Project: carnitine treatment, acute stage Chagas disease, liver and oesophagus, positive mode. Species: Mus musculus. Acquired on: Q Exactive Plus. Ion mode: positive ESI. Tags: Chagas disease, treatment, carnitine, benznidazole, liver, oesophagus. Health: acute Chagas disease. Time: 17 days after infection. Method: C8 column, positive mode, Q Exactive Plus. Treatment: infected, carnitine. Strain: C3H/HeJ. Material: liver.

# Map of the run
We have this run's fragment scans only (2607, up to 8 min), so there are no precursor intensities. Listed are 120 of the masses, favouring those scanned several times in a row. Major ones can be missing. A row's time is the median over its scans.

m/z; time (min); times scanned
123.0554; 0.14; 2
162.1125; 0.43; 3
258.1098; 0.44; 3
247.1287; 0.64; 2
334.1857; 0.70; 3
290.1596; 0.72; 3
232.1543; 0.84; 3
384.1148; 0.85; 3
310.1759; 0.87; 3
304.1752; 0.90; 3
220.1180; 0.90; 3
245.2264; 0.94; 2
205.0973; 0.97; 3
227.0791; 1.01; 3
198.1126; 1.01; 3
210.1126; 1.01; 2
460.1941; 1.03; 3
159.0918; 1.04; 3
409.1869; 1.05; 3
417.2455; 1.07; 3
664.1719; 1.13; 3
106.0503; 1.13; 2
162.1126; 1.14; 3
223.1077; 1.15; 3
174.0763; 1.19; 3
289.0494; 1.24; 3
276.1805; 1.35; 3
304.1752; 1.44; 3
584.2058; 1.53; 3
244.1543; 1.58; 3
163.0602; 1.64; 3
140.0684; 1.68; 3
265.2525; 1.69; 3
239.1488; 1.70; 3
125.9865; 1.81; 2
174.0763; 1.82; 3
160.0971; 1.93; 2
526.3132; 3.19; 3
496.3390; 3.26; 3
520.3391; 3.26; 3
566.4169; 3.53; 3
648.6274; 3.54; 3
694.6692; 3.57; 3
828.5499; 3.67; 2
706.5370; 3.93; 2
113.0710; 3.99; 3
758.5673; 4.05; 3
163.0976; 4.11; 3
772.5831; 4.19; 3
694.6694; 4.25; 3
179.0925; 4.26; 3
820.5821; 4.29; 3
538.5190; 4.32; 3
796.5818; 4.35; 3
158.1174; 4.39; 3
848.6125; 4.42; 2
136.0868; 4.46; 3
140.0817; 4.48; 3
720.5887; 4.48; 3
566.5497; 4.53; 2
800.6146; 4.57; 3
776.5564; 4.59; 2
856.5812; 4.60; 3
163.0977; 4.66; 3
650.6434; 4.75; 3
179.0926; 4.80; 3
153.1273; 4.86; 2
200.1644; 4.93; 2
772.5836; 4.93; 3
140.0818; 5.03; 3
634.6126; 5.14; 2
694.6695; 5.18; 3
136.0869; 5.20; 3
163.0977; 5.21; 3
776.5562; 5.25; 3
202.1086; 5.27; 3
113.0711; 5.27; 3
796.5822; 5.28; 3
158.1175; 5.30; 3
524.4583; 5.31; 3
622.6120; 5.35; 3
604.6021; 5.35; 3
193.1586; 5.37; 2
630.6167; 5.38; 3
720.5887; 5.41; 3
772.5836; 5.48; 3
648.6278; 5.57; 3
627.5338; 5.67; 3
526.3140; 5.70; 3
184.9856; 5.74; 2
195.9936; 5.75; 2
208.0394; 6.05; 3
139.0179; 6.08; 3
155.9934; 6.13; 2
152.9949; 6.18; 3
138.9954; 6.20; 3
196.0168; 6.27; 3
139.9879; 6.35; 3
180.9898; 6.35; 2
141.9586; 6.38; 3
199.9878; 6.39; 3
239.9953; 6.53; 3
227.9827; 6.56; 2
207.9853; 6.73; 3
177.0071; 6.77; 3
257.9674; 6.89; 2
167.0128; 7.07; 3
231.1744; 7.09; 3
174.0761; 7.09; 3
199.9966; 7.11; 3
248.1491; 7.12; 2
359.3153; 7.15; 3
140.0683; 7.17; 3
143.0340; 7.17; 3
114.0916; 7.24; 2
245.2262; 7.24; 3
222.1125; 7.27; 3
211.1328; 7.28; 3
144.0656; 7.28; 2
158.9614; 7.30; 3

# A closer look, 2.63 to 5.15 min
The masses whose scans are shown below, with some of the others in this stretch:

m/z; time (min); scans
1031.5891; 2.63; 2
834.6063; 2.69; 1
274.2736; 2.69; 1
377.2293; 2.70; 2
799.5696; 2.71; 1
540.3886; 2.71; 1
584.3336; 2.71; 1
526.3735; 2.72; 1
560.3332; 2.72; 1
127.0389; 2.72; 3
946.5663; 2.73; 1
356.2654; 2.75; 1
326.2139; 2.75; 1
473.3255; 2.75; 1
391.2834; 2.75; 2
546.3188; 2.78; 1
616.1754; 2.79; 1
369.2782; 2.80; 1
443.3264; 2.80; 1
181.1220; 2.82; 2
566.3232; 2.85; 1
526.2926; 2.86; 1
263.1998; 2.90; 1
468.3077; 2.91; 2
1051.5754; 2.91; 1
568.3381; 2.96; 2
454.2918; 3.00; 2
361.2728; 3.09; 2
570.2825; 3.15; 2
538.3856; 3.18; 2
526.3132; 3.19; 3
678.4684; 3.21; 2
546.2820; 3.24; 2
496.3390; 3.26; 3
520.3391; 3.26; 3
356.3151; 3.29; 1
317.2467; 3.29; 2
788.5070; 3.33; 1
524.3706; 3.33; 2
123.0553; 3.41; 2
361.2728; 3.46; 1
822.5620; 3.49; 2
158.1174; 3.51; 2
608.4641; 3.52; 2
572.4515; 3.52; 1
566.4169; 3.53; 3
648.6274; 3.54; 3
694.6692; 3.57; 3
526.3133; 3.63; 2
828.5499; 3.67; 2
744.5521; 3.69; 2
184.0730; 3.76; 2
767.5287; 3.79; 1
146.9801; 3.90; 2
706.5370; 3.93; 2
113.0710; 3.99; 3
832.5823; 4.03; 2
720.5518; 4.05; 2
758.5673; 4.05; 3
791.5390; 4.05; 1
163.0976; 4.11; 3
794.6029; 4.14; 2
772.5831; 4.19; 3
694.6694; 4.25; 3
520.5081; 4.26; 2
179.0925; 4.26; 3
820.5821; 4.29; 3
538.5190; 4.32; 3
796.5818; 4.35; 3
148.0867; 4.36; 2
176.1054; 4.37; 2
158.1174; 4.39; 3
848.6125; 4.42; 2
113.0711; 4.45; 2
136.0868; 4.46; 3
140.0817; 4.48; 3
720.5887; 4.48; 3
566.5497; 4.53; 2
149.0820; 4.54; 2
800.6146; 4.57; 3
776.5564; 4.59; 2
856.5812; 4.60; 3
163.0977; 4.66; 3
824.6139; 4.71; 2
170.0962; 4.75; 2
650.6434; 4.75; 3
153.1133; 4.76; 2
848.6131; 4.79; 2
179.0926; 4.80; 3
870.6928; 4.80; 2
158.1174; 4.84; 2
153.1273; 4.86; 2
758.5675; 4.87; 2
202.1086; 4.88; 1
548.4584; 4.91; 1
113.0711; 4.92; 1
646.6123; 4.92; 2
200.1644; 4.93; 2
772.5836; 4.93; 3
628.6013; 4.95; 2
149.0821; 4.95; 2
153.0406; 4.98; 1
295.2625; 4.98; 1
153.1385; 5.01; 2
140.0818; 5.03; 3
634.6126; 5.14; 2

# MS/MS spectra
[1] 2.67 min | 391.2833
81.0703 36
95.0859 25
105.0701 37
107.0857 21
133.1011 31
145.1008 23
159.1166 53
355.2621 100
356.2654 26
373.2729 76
The ion is C24H39O4+. Estimated probability 1.00. Class: Steroids and steroid derivatives.
Peak assignments: m/z 81.0703 C6H9+; m/z 95.0859 C7H11+; m/z 105.0701 C8H9+; m/z 107.0857 C8H11+; m/z 133.1011 C10H13+; m/z 145.1008 C11H13+; m/z 159.1166 C12H15+; m/z 355.2621 C24H35O2+ loss of 2 H2O; m/z 373.2729 C24H37O3+ loss of H2O

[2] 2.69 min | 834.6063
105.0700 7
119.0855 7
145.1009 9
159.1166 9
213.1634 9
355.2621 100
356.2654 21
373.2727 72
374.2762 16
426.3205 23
[2M+NH4]+ of C24H40O5; best candidate, uncertain: Muricholic acid, CC(CCC(=O)O)C1CCC2C3C(O)C(O)C4CC(O)CCC4(C)C3CCC12C. Estimated probability 0.68. Class: Steroids and steroid derivatives. This ion alone may not settle the call.
Peak assignments: m/z 105.0700 C8H9+; m/z 119.0855 C9H11+; m/z 145.1009 C11H13+; m/z 159.1166 C12H15+; m/z 213.1634 C16H21+; m/z 355.2621 C24H35O2+; m/z 373.2727 C24H37O3+; m/z 426.3205 C24H44NO5+

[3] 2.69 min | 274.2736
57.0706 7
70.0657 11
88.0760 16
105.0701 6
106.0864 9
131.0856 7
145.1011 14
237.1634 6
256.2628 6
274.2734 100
The ion is C16H36NO2+. Estimated probability 1.00. Class: Fatty Acyls.
Peak assignments: m/z 57.0706 C4H9+; m/z 256.2628 C16H34NO+ loss of H2O; m/z 274.2734 C16H36NO2+ precursor

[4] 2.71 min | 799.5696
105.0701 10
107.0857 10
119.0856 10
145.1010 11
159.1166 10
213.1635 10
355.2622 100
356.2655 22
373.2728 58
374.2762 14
Ion formula probably C48H79O9+. This ion alone may not settle the call. Estimated probability 0.61.
Peak assignments: m/z 105.0701 C8H9+; m/z 107.0857 C8H11+; m/z 119.0856 C9H11+; m/z 145.1010 C11H13+; m/z 159.1166 C12H15+; m/z 213.1635 C16H21+; m/z 355.2622 C24H35O2+; m/z 373.2728 C24H37O3+

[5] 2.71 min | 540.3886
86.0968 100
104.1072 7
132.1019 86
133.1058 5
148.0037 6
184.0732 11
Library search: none. Candidate ion formulas, none certain: C30H54NO7+, score 0.75. If right, neutral C30H53NO7, [M+H]+. Assuming C30H54NO7+: assigned ions: 132.1019 C6H14NO2+, 104.1072 C5H14NO+, 86.0968 C5H12N+.

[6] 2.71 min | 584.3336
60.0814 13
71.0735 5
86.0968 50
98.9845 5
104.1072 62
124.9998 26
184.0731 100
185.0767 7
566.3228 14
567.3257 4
Tentatively the lipid LPC 22:6;O (C30H50NO8P, [M+H]+). Estimated probability 0.59.
Peak assignments: m/z 60.0814 C3H10N+; m/z 86.0968 C5H12N+; m/z 98.9845 H4O4P+; m/z 104.1072 C5H14NO+; m/z 124.9998 C2H6O4P+; m/z 184.0731 C5H15NO4P+; m/z 566.3228 C30H49NO7P+ loss of H2O

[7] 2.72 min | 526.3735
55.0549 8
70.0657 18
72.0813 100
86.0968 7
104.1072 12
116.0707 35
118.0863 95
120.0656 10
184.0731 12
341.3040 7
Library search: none. Candidate ion formulas, none certain: C29H52NO7+, score 0.77. If right, neutral C29H51NO7, [M+H]+. Assuming C29H52NO7+: assigned ions: 341.3040 C21H41O3+, 120.0656 C4H10NO3+, 118.0863 C5H12NO2+, 116.0707 C5H10NO2+, 104.1072 C5H14NO+, 86.0968 C5H12N+, 72.0813 C4H10N+, 70.0657 C4H8N+, 55.0549 C4H7+.

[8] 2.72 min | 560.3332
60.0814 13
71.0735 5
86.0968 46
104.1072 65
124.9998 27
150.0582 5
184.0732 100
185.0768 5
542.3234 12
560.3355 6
Ion C28H51NO8P+, likely [M+H]+ of C28H50NO8P; structure open. Estimated probability 0.99. Class: Glycerophospholipids.
Peak assignments: m/z 60.0814 C3H10N+; m/z 86.0968 C5H12N+; m/z 104.1072 C5H14NO+; m/z 124.9998 C2H6O4P+; m/z 184.0732 C5H15NO4P+; m/z 542.3234 C28H49NO7P+ loss of H2O; m/z 560.3355 C28H51NO8P+ precursor

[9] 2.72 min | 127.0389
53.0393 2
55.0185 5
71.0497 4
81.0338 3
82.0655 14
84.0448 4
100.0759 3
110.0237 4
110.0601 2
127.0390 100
Ion formula probably C6H7O3+.

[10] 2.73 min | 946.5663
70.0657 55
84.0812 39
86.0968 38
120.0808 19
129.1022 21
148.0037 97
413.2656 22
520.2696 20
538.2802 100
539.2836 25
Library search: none. No confident formula. By mass alone: 120.0808 C8H10N+, 86.0968 C5H12N+, 84.0812 C5H10N+, 70.0657 C4H8N+. Commonly read as 120.0808 (phenylalanine immonium), 86.0968 (leucine or isoleucine immonium), 84.0812 (lysine or pipecolate immonium), though other structures fit.

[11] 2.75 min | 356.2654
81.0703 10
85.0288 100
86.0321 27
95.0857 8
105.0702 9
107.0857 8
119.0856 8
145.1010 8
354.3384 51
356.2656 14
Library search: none. No confident formula. By mass alone: 145.1010 C11H13+, 119.0856 C9H11+, 107.0857 C8H11+, 105.0702 C8H9+, 95.0857 C7H11+, 85.0288 C4H5O2+, 81.0703 C6H9+.

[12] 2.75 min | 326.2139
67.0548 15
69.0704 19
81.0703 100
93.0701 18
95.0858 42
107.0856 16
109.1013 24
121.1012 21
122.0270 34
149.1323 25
[M+H]+ of C18H31NO2S, probably S-farnesylcysteine, CC(C)=CCCC(C)=CCCC(C)=CCSCC(N)C(=O)O. Estimated probability 0.70. Class: Prenol lipids.
Peak assignments: m/z 67.0548 C5H7+; m/z 69.0704 C5H9+ (*CC=C(C)C); m/z 81.0703 C6H9+; m/z 93.0701 C7H9+; m/z 95.0858 C7H11+; m/z 107.0856 C8H11+; m/z 109.1013 C8H13+; m/z 121.1012 C9H13+; m/z 122.0270 C3H8NO2S+; m/z 149.1323 C11H17+
Ranked candidates for C18H31NO2S [M+H]+: 70% S-farnesylcysteine, CC(C)=CCCC(C)=CCCC(C)=CCSCC(N)C(=O)O; 8% CC(C)=CCCC(C)=CCCC(C)=CCNC(CS)C(=O)O; 22% something else

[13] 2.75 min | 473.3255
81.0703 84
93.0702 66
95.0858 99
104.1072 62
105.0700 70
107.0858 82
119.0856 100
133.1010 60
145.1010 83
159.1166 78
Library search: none. No confident formula. By mass alone: 159.1166 C12H15+, 145.1010 C11H13+, 133.1010 C10H13+, 119.0856 C9H11+, 107.0858 C8H11+, 105.0700 C8H9+, 104.1072 C5H14NO+, 95.0858 C7H11+, 93.0702 C7H9+, 81.0703 C6H9+. Commonly read as 104.1072 (choline), though other structures fit.

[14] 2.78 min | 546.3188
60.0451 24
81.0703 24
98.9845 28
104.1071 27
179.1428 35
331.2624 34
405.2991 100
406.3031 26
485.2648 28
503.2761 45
Ion formula probably C27H49NO8P+. Estimated probability 0.89.
Peak assignments: m/z 60.0451 C2H6NO+; m/z 81.0703 C6H9+; m/z 98.9845 H4O4P+; m/z 104.1071 C5H14NO+; m/z 179.1428 C12H19O+; m/z 331.2624 C22H35O2+; m/z 405.2991 C25H41O4+; m/z 485.2648 C25H42O7P+ loss of C2H7NO; m/z 503.2761 C25H44O8P+ loss of C2H5N

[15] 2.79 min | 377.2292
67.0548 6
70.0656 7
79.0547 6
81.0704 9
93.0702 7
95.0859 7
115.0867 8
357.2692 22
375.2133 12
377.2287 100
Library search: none. No confident formula. By mass alone: 115.0867 C5H11N2O+, 95.0859 C7H11+, 93.0702 C7H9+, 81.0704 C6H9+, 79.0547 C6H7+, 70.0656 C4H8N+, 67.0548 C5H7+. Commonly read as 70.0656 (proline immonium), though other structures fit.

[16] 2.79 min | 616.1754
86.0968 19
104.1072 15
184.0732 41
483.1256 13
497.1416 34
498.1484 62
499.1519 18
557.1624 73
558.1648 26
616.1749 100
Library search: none. No confident formula. By mass alone: 104.1072 C5H14NO+, 86.0968 C5H12N+. Commonly read as 104.1072 (choline), though other structures fit.

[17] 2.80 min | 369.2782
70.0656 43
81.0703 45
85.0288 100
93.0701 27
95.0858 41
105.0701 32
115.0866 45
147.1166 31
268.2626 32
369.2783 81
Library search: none. No confident formula. By mass alone: 147.1166 C11H15+, 115.0866 C5H11N2O+, 105.0701 C8H9+, 95.0858 C7H11+, 93.0701 C7H9+, 85.0288 C4H5O2+, 81.0703 C6H9+, 70.0656 C4H8N+. Commonly read as 70.0656 (proline immonium), though other structures fit.

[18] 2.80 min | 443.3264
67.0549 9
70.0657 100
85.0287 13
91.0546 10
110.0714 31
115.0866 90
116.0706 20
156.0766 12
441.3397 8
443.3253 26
Tentatively the lipid FA 22:6 amide of ornithine (C27H42N2O3, [M+H]+). Estimated probability 0.60.
Peak assignments: m/z 67.0549 C5H7+; m/z 70.0657 C4H8N+; m/z 85.0287 C4H5O2+; m/z 91.0546 C7H7+; m/z 115.0866 C5H11N2O+; m/z 116.0706 C5H10NO2+; m/z 443.3253 C27H43N2O3+ precursor

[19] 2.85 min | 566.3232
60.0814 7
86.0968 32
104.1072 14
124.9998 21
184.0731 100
Ion formula probably C28H50NNaO7P+. Estimated probability 0.89. Class: Glycerophospholipids. This ion alone may not settle the call.
Peak assignments: m/z 60.0814 C3H10N+; m/z 86.0968 C5H12N+; m/z 104.1072 C5H14NO+

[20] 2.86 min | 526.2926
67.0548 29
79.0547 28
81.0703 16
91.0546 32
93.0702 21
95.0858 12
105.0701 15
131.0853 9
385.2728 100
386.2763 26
LPE 22:6, C27H44NO7P, [M+H]+; lysophosphatidylethanolamine by its class-specific fragments.
Peak assignments: m/z 67.0548 C5H7+; m/z 79.0547 C6H7+; m/z 81.0703 C6H9+; m/z 91.0546 C7H7+; m/z 93.0702 C7H9+; m/z 95.0858 C7H11+; m/z 105.0701 C8H9+; m/z 131.0853 C10H11+

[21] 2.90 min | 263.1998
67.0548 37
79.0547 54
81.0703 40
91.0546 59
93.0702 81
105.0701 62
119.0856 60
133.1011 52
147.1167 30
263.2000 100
Tentatively the lipid FA 17:3;O (C17H28O3, [M+H-H2O]+). Estimated probability 0.69.
Peak assignments: m/z 67.0548 C5H7+; m/z 79.0547 C6H7+; m/z 81.0703 C6H9+; m/z 91.0546 C7H7+; m/z 93.0702 C7H9+; m/z 105.0701 C8H9+; m/z 119.0856 C9H11+; m/z 133.1011 C10H13+; m/z 147.1167 C11H15+; m/z 263.2000 C17H27O2+ precursor

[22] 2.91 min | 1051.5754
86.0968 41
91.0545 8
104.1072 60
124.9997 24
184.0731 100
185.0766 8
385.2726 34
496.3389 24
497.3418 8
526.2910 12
Appears at about the same time as scan 20, and the two masses fit one molecule, C27H44NO7P, as [M+H]+ there and [2M+H]+ here. Tentatively the lipid LPE 22:6 (C27H44NO7P, [2M+H]+). This ion alone may not settle the call. Estimated probability 0.67.
Peak assignments: m/z 86.0968 C5H12N+; m/z 91.0545 C7H7+; m/z 104.1072 C5H14NO+; m/z 124.9997 C2H6O4P+; m/z 184.0731 C5H15NO4P+

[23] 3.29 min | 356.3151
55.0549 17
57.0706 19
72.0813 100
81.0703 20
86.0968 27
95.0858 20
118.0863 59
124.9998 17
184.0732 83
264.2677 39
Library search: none. No confident formula. By mass alone: 118.0863 C5H12NO2+, 95.0858 C7H11+, 86.0968 C5H12N+, 81.0703 C6H9+, 72.0813 C4H10N+, 57.0706 C4H9+, 55.0549 C4H7+.

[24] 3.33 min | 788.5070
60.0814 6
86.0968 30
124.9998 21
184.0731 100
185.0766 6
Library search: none. No confident formula. By mass alone: 86.0968 C5H12N+, 60.0814 C3H10N+.

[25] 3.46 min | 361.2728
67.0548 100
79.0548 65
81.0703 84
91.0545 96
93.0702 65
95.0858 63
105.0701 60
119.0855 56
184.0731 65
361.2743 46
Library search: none. No confident formula. By mass alone: 119.0855 C9H11+, 105.0701 C8H9+, 95.0858 C7H11+, 93.0702 C7H9+, 91.0545 C7H7+, 81.0703 C6H9+, 79.0548 C6H7+, 67.0548 C5H7+. Commonly read as 91.0545 (benzyl or tropylium), though other structures fit.

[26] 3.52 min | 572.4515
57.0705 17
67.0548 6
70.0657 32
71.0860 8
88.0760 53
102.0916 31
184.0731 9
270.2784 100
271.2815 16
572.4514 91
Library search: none. Candidate ion formulas, none certain: C32H62NO7+, score 0.86. Assuming C32H62NO7+: fragments: 270.2784 C17H36NO+, 102.0916 C5H12NO+, 88.0760 C4H10NO+, 71.0860 C5H11+, 70.0657 C4H8N+, 67.0548 C5H7+, 57.0705 C4H9+.

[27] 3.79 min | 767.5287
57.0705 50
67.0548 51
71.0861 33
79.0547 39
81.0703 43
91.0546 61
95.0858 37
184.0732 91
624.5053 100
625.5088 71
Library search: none. No confident formula. By mass alone: 95.0858 C7H11+, 91.0546 C7H7+, 81.0703 C6H9+, 79.0547 C6H7+, 71.0861 C5H11+, 67.0548 C5H7+, 57.0705 C4H9+. Commonly read as 91.0546 (benzyl or tropylium), though other structures fit.

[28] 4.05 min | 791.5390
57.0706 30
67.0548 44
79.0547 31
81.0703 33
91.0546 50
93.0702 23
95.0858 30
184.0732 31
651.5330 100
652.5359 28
The ion is C45H77NO8P+. Estimated probability 0.97. Class: Glycerophospholipids. What was isolated is the M+1 isotope of that ion.

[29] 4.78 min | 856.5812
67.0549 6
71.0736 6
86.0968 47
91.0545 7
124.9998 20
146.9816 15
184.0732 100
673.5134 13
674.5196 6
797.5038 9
Ion formula probably C48H84NNaO8P+. Estimated probability 0.90. Class: Glycerophospholipids. This scan alone may not settle the call.
Peak assignments: m/z 67.0549 C5H7+; m/z 86.0968 C5H12N+; m/z 91.0545 C7H7+; m/z 146.9816 C2H5NaO4P+

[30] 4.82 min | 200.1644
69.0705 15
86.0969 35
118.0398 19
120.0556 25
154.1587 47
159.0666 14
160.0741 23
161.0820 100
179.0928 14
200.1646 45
Ion C11H22NO2+, likely [M+H]+ of C11H21NO2; structure open.

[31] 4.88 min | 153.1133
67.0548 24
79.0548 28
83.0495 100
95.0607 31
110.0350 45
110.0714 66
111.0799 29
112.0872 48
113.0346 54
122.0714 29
The ion is C7H13N4+. Estimated probability 0.98.
Peak assignments: m/z 67.0548 C5H7+ loss of C2H6N4; m/z 95.0607 C5H7N2+ loss of C2H6N2; m/z 110.0714 C5H8N3+ loss of C2H5N; m/z 112.0872 C5H10N3+ loss of C2H3N; m/z 122.0714 C6H8N3+ loss of CH5N

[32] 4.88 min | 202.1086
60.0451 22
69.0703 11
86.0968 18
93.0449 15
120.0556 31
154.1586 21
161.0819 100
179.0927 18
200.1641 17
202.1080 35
The ion is C10H12N5+. This scan alone may not settle the call. Estimated probability 0.90.
Peak assignments: m/z 69.0703 C5H9+; m/z 93.0449 C5H5N2+; m/z 120.0556 C6H6N3+ loss of C4H6N2; m/z 161.0819 C8H9N4+ loss of C2H3N; m/z 202.1080 C10H12N5+ precursor

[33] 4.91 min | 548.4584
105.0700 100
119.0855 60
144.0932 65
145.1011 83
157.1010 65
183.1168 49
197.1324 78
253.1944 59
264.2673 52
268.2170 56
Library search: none. Candidate ion formulas, none certain: C34H63NO2P+, score 0.08. By mass alone: 157.1010 C12H13+, 145.1011 C11H13+, 119.0855 C9H11+, 105.0700 C8H9+.

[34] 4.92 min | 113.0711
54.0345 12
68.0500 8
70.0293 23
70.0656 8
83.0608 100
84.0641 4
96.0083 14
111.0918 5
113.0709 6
Ion C5H9N2O+, likely [M+H]+ of C5H8N2O; structure open. Estimated probability 0.88.
Peak assignments: m/z 54.0345 C3H4N+ loss of C2H5NO; m/z 68.0500 C4H6N+ loss of CH3NO; m/z 70.0293 C3H4NO+ loss of C2H5N; m/z 70.0656 C4H8N+ loss of HNCO; m/z 83.0608 C4H7N2+ loss of CH2O; m/z 113.0709 C5H9N2O+ precursor

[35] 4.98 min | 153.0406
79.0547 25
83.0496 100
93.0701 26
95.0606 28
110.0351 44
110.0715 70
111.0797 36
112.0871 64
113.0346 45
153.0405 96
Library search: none. No confident formula. Losses from the precursor: HNCO to 110.0351. By mass alone: 110.0351 C4H4N3O+, 83.0496 C5H7O+, 79.0547 C6H7+.

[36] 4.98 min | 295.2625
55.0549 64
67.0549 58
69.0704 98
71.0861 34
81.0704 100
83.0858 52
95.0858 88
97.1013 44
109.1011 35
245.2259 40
Tentatively the lipid FA 18:1;O methyl ester (C19H36O3, [M+H-H2O]+). Estimated probability 0.65.
Peak assignments: m/z 55.0549 C4H7+; m/z 67.0549 C5H7+; m/z 69.0704 C5H9+; m/z 71.0861 C5H11+; m/z 81.0704 C6H9+; m/z 83.0858 C6H11+; m/z 95.0858 C7H11+; m/z 97.1013 C7H13+; m/z 109.1011 C8H13+; m/z 245.2259 C18H29+

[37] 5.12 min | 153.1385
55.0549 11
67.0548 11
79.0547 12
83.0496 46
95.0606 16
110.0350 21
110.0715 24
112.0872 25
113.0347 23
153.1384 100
The ion is C9H17N2+. This scan alone may not settle the call.

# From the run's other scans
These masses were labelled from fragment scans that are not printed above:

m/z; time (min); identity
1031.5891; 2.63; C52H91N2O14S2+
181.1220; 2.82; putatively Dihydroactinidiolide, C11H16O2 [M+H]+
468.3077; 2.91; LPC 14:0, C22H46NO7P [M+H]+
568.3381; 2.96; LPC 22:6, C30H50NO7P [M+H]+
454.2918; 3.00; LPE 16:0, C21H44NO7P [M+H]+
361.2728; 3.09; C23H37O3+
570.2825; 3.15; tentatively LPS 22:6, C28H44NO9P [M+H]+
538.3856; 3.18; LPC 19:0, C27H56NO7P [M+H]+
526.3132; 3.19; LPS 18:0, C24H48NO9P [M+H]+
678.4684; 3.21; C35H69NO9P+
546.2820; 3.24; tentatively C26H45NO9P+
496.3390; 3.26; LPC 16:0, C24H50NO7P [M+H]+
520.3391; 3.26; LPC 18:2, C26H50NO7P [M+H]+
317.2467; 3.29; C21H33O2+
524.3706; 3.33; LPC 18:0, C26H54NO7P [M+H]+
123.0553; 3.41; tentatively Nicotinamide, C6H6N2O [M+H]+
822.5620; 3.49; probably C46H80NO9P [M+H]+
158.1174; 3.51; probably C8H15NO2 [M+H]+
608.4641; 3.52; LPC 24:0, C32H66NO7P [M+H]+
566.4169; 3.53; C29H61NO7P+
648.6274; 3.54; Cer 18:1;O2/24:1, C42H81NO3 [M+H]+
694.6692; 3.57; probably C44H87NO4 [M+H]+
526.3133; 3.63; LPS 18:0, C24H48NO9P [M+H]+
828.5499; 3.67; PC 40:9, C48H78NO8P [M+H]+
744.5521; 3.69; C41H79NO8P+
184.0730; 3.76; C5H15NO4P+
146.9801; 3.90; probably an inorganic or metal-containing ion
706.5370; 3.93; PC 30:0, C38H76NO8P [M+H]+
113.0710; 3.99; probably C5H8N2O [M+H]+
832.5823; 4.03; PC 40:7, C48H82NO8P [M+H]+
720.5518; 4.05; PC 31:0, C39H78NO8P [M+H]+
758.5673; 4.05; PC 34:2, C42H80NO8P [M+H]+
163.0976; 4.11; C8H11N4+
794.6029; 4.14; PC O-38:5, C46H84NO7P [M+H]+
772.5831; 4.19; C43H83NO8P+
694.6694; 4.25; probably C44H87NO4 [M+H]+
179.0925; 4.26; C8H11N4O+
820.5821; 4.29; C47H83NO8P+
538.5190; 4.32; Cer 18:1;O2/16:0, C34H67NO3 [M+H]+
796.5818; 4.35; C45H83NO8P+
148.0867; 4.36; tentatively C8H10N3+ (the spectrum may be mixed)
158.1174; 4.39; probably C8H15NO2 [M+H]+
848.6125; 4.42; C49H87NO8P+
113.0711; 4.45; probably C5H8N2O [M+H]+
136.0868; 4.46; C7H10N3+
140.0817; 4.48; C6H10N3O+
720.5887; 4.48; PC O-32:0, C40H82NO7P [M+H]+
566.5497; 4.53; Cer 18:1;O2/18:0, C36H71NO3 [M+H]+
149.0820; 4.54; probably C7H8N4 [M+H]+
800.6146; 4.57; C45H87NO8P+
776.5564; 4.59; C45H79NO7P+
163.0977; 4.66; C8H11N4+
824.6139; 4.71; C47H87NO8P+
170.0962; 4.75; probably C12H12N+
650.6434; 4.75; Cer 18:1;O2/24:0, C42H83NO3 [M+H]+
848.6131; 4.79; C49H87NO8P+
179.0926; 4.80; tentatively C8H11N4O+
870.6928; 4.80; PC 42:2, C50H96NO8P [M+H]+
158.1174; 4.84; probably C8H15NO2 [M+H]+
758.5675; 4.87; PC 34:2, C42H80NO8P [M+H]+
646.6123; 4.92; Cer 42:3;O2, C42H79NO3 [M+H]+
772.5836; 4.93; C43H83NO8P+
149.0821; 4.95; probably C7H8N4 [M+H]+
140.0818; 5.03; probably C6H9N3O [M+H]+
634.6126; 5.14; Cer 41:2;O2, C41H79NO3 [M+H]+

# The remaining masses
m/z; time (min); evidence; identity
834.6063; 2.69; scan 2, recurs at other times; tentatively Muricholic acid, C24H40O5 [2M+NH4]+ (perhaps background, or a peak's tail)
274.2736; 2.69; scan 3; C16H36NO2+
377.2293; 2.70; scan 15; unlabelled
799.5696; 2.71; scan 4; tentatively C48H79O9+
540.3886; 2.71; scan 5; unlabelled
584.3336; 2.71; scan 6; tentatively LPC 22:6;O, C30H50NO8P [M+H]+
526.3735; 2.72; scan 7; unlabelled
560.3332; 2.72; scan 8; probably C28H50NO8P [M+H]+
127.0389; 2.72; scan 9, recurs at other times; tentatively C6H7O3+ (perhaps background, or a peak's tail)
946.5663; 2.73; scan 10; unlabelled
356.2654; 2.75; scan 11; unlabelled
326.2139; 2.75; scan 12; likely S-farnesylcysteine, C18H31NO2S [M+H]+
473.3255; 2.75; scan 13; unlabelled
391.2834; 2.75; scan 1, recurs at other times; C24H39O4+ (perhaps background, or a peak's tail)
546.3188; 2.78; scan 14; tentatively C27H49NO8P+
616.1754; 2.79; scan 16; unlabelled
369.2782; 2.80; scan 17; unlabelled
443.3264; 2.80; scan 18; tentatively FA 22:6 amide of ornithine, C27H42N2O3 [M+H]+
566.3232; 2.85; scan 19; tentatively C28H50NNaO7P+
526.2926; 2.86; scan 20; LPE 22:6, C27H44NO7P [M+H]+
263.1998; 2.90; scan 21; tentatively FA 17:3;O, C17H28O3 [M+H-H2O]+
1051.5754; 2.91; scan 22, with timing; probably [2M+H]+ of the molecule that gives 526.2926 (LPE 22:6)
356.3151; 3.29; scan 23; unlabelled
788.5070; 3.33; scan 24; unlabelled
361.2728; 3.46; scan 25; unlabelled
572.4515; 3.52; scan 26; unlabelled
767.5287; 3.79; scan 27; unlabelled
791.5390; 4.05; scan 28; perhaps an isotope peak of C45H77NO8P+
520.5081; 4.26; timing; probably [M+H-H2O]+ of the molecule that gives 538.5190 (Cer 18:1;O2/16:0)
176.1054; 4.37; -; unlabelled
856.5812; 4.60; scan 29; tentatively C48H84NNaO8P+
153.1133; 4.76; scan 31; C7H13N4+
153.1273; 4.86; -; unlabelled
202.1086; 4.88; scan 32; probably C10H12N5+
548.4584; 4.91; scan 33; unlabelled
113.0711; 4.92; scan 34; probably C5H8N2O [M+H]+
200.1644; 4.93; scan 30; probably C11H21NO2 [M+H]+
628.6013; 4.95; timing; probably [M+H-H2O]+ of the molecule that gives 646.6123 (Cer 42:3;O2)
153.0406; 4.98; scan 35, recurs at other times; unlabelled (perhaps background, or a peak's tail)
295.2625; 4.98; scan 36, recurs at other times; tentatively FA 18:1;O methyl ester, C19H36O3 [M+H-H2O]+ (perhaps background, or a peak's tail)
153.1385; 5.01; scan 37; probably C9H17N2+

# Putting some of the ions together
- At 2.86 min, 2 masses probably come from one molecule, LPE 22:6 (C27H44NO7P): 526.2926 [M+H]+ and 1051.5754 [2M+H]+.
- At 4.32 min, 2 masses probably come from one molecule, Cer 18:1;O2/16:0 (C34H67NO3): 538.5190 [M+H]+ and 520.5081 [M+H-H2O]+.
- At 4.92 min, 2 masses probably come from one molecule, Cer 42:3;O2 (C42H79NO3): 646.6123 [M+H]+ and 628.6013 [M+H-H2O]+.